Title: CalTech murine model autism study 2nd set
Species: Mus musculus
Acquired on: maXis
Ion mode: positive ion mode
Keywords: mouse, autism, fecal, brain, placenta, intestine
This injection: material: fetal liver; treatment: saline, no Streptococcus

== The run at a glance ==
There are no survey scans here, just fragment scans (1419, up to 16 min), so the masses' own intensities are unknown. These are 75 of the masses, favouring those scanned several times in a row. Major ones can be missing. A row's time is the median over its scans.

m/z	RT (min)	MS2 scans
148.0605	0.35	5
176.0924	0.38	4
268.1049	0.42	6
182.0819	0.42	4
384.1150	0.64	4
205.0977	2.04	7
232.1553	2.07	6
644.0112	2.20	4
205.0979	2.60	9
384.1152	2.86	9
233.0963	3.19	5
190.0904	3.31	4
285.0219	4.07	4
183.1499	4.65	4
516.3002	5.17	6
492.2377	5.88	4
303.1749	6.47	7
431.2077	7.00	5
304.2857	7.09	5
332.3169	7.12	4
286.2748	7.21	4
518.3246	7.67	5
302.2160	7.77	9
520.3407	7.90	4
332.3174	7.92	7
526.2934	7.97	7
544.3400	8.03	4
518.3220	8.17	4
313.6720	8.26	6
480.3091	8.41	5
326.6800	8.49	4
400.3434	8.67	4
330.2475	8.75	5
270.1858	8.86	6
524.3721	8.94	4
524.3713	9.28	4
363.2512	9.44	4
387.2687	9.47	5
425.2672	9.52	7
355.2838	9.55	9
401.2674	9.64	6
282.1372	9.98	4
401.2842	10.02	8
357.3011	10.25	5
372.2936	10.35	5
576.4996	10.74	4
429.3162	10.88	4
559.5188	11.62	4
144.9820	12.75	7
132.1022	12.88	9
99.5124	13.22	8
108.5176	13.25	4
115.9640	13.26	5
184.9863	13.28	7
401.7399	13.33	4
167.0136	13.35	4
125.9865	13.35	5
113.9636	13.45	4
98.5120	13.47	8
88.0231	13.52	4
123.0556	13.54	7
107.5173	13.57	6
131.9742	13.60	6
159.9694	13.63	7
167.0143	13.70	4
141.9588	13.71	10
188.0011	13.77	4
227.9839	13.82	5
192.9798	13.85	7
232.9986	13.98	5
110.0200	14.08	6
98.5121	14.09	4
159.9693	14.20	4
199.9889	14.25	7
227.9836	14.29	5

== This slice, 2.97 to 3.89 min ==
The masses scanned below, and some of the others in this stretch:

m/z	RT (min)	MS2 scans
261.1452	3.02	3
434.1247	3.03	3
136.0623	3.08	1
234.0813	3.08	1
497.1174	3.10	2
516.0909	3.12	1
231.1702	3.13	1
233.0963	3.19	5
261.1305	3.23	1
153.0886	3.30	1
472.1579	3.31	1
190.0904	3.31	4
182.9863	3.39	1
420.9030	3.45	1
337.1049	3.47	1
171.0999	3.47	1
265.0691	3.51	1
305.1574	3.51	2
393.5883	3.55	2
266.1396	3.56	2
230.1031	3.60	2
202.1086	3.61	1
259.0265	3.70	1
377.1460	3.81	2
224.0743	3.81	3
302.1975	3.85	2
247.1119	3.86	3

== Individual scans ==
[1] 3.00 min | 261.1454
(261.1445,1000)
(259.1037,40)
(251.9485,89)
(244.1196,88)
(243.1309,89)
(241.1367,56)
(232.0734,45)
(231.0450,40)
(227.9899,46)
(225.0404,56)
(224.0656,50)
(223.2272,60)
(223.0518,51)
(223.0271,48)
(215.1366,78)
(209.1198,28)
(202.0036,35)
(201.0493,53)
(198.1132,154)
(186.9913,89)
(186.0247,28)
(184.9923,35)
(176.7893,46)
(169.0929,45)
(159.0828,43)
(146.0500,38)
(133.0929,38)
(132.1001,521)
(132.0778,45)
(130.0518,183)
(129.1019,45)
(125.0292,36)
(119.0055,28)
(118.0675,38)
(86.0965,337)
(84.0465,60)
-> Ion formula C11H21N2O5+; adduct and structure open.

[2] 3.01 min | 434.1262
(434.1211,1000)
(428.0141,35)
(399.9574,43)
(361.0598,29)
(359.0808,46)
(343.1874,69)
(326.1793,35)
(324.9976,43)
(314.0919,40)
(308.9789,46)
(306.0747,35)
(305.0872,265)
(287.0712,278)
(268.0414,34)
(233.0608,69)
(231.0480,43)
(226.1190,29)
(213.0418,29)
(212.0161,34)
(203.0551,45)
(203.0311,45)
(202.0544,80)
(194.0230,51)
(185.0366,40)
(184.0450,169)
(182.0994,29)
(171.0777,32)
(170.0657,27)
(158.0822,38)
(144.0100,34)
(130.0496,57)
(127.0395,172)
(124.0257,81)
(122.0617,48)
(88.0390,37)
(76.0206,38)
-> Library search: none. No formula scored well. Precursor loses C8H13NO5 to 231.0480. Fragments with one fitting formula: 88.0390 C3H6NO2+.

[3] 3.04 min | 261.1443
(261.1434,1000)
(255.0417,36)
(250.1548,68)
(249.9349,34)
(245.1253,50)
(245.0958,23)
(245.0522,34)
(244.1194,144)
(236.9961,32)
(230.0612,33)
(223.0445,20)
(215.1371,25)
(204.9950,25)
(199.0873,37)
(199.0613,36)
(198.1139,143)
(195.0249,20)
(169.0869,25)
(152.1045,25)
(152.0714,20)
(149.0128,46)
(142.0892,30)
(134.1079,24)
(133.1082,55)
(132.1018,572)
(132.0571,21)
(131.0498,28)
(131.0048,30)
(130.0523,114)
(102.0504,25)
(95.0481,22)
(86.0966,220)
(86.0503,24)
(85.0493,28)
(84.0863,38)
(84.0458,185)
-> [M+H]+ of C11H20N2O5; a weak lead is gamma-Glutamylleucine, CC(C)CC(NC(=O)CCC(N)C(=O)O)C(=O)O or something close to it.
Candidates for C11H20N2O5 [M+H]+, with the chance of each:
  gamma-Glutamylleucine, CC(C)CC(NC(=O)CCC(N)C(=O)O)C(=O)O 0.35
  gamma-Glu-Ile, CCC(C)C(NC(=O)CCC(N)C(=O)O)C(=O)O 0.23
  2-[[(4S)-4-amino-4-carboxybutanoyl]amino]hexanoic acid, CCCCC(NC(=O)CCC(N)C(=O)O)C(=O)O 0.08
  not listed 0.34
Assigned peaks:
  86.0966 C5H12N+
  130.0523 C8H6N2+•
  131.0498 C9H7O+
  132.1018 C6H14NO2+
  169.0869 C9H13O3+
  198.1139 C10H16NO3+
  244.1194 C11H18NO5+
  261.1434 precursor

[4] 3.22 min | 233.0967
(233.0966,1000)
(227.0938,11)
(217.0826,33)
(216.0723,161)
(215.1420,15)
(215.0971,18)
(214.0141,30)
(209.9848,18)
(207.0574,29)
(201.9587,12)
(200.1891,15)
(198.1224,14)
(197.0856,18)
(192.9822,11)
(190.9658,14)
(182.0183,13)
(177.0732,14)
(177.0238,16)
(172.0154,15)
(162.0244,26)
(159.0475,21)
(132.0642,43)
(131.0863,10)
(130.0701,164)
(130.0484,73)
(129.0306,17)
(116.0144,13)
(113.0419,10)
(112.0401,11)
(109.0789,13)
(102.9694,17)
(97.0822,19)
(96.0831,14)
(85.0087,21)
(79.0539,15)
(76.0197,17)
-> Tentative composition C9H17N2O3S+. This scan alone may not settle the call.

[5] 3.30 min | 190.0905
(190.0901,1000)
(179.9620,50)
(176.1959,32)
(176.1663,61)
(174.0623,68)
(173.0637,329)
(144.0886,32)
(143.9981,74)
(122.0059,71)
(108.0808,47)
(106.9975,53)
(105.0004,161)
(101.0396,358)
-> Ion C8H16NO2S+, likely [M+H]+ of C8H15NO2S; structure open. Likely class: Carboxylic acids and derivatives.
Assigned peaks:
  101.0396 C8H5+
  105.0004 C3H5O2S+
  108.0808 C7H10N+
  173.0637 C8H13O2S+
  190.0901 precursor

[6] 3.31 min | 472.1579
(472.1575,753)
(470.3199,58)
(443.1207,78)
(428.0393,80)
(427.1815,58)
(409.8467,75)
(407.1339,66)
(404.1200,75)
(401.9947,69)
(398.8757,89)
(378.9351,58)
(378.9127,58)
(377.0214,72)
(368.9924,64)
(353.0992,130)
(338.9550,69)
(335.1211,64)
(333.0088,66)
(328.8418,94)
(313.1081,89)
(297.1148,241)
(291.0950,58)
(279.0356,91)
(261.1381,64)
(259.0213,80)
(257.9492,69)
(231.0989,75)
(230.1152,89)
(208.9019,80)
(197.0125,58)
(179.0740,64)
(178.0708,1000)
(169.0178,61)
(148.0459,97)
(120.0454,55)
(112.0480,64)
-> Ion C20H22N7O7+, likely [M+H]+ of C20H21N7O7; structure open.
Candidates for C20H21N7O7 [M+H]+, with the chance of each:
  10-Formyldihydrofolate, Nc1nc2c(c(=O)[nH]1)N=C(CN(C=O)c1ccc(C(=O)NC(CCC(=O)O)C(=O)O)cc1)CN2 0.47
  Nc1nc2c(c(=O)[nH]1)N=C(CNc1ccc(C(=O)N(C=O)C(CCC(=O)O)C(=O)O)cc1)CN2 0.03
  Nc1nc2c(c(=O)[nH]1)NC(CN(C=O)c1ccc(C(=O)NC(CCC(=O)O)C(=O)O)cc1)C=N2 0.03
  not listed 0.47
Assigned peaks:
  120.0454 C7H6NO+
  178.0708 C6H12NO5+
  279.0356 C10H7N4O6+
  291.0950 C9H15N4O7+
  353.0992 C16H13N6O4+
  404.1200 C17H18N5O7+
  407.1339 C16H19N6O7+
  472.1575 precursor

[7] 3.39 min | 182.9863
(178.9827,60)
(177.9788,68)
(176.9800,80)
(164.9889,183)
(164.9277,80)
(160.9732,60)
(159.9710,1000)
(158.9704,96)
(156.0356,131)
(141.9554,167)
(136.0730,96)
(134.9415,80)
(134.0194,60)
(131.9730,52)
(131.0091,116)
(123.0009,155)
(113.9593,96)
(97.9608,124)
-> Likely inorganic or metal-containing ion. This scan alone may not settle the call.

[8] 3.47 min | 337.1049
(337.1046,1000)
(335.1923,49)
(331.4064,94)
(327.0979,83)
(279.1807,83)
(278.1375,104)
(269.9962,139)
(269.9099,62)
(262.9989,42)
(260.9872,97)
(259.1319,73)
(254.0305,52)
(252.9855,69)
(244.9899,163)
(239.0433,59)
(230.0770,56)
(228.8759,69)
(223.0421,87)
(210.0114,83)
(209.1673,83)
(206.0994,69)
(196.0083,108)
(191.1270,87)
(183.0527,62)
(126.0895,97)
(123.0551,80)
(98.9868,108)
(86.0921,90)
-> Ion formula C18H18NaO5+; adduct and structure open. Another ion of the same compound would help confirm this.

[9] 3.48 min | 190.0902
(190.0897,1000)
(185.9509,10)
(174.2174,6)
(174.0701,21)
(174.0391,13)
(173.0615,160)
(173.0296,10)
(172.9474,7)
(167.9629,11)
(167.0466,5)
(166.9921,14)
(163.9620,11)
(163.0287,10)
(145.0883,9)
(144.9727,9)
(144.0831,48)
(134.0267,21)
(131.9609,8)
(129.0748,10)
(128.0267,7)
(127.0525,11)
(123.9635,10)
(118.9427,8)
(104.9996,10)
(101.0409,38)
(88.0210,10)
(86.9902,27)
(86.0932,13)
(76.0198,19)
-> Ion formula C8H16NO2S+; adduct and structure open. This scan alone may not settle the call.

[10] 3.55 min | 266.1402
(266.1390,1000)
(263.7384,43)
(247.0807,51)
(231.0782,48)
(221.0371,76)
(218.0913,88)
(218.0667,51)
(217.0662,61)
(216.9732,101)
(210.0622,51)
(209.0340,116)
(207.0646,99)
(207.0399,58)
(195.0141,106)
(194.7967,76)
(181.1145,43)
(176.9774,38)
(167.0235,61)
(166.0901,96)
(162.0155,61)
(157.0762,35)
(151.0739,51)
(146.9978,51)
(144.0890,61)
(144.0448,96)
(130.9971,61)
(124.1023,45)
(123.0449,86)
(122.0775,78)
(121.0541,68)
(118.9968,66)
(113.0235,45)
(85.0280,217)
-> Ion formula C14H20NO4+; adduct and structure open. This scan alone may not settle the call.

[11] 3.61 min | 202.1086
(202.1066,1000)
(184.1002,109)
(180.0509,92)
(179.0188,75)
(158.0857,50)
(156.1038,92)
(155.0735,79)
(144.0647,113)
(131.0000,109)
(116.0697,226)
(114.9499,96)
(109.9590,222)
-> Tentative composition C9H16NO4+.

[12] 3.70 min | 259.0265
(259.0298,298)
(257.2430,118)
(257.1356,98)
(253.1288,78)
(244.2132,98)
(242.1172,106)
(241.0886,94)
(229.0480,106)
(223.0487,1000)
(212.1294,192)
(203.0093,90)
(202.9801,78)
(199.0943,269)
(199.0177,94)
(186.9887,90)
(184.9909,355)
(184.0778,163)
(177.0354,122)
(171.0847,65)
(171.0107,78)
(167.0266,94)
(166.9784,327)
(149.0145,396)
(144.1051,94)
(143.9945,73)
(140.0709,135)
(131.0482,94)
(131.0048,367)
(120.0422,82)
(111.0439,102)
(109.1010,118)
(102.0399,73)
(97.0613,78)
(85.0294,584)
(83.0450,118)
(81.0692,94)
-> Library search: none. No formula scored well. Precursor loses HCl to 223.0487. Fragments with one fitting formula: 85.0294 C4H5O2+.

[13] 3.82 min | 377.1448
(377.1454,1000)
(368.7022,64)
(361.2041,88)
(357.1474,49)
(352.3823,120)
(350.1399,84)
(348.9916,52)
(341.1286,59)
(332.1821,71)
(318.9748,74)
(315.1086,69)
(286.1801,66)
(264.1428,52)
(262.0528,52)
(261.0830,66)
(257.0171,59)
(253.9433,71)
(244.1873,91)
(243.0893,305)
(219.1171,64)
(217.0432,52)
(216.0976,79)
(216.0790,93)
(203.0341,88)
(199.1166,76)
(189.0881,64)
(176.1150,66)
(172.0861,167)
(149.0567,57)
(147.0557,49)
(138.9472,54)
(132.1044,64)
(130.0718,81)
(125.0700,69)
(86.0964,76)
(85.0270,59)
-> [M+H]+ of C17H20N4O6; best candidate, uncertain: Riboflavin, Cc1cc2nc3c(=O)[nH]c(=O)nc-3n(CC(O)C(O)C(O)CO)c2cc1C.

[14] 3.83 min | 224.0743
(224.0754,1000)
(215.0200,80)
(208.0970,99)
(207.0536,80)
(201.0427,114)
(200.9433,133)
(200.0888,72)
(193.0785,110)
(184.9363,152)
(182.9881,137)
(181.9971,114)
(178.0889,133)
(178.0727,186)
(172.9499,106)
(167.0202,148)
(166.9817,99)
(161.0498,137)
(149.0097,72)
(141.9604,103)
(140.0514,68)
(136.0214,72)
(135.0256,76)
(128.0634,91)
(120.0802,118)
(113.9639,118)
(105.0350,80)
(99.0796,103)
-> Ion formula C11H14NO2S+; adduct and structure open. This scan alone may not settle the call.

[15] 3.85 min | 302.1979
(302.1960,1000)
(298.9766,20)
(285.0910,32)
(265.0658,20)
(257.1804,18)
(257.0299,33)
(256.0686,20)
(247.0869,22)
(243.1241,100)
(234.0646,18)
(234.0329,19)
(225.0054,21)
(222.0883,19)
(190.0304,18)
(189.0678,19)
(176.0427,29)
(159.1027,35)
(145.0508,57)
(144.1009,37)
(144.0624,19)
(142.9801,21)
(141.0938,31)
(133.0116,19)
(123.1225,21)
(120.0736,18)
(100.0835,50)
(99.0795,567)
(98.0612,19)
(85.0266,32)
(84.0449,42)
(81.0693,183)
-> Tentative composition C15H28NO5+.
Assigned peaks:
  81.0693 C6H9+
  84.0449 C4H6NO+
  99.0795 C6H11O+
  144.1009 C7H14NO2+
  145.0508 C6H9O4+
  159.1027 C8H15O3+
  243.1241 C12H19O5+
  302.1960 precursor

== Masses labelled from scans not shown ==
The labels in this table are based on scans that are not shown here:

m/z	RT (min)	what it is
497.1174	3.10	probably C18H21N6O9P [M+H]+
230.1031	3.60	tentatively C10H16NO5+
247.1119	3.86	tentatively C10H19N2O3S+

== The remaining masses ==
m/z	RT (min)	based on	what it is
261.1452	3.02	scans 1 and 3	tentatively gamma-Glutamylleucine or an isomer, C11H20N2O5 [M+H]+
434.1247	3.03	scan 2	unknown
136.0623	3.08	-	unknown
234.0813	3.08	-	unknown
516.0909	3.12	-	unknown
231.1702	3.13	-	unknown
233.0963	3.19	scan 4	tentatively C9H17N2O3S+
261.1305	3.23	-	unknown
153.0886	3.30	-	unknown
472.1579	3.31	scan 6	probably C20H21N7O7 [M+H]+
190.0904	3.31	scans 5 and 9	probably C8H15NO2S [M+H]+
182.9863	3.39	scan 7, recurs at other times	probably an inorganic or metal-containing ion (perhaps background, or a peak's tail)
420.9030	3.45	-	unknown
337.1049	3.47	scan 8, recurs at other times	probably C18H18NaO5+ (perhaps background, or a peak's tail)
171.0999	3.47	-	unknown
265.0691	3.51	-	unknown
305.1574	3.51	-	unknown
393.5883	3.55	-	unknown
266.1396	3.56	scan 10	probably C14H20NO4+
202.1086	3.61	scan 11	tentatively C9H16NO4+
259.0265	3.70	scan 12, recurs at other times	unknown (perhaps background, or a peak's tail)
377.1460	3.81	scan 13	tentatively Riboflavin, C17H20N4O6 [M+H]+
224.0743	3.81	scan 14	probably C11H14NO2S+
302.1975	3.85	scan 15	tentatively C15H28NO5+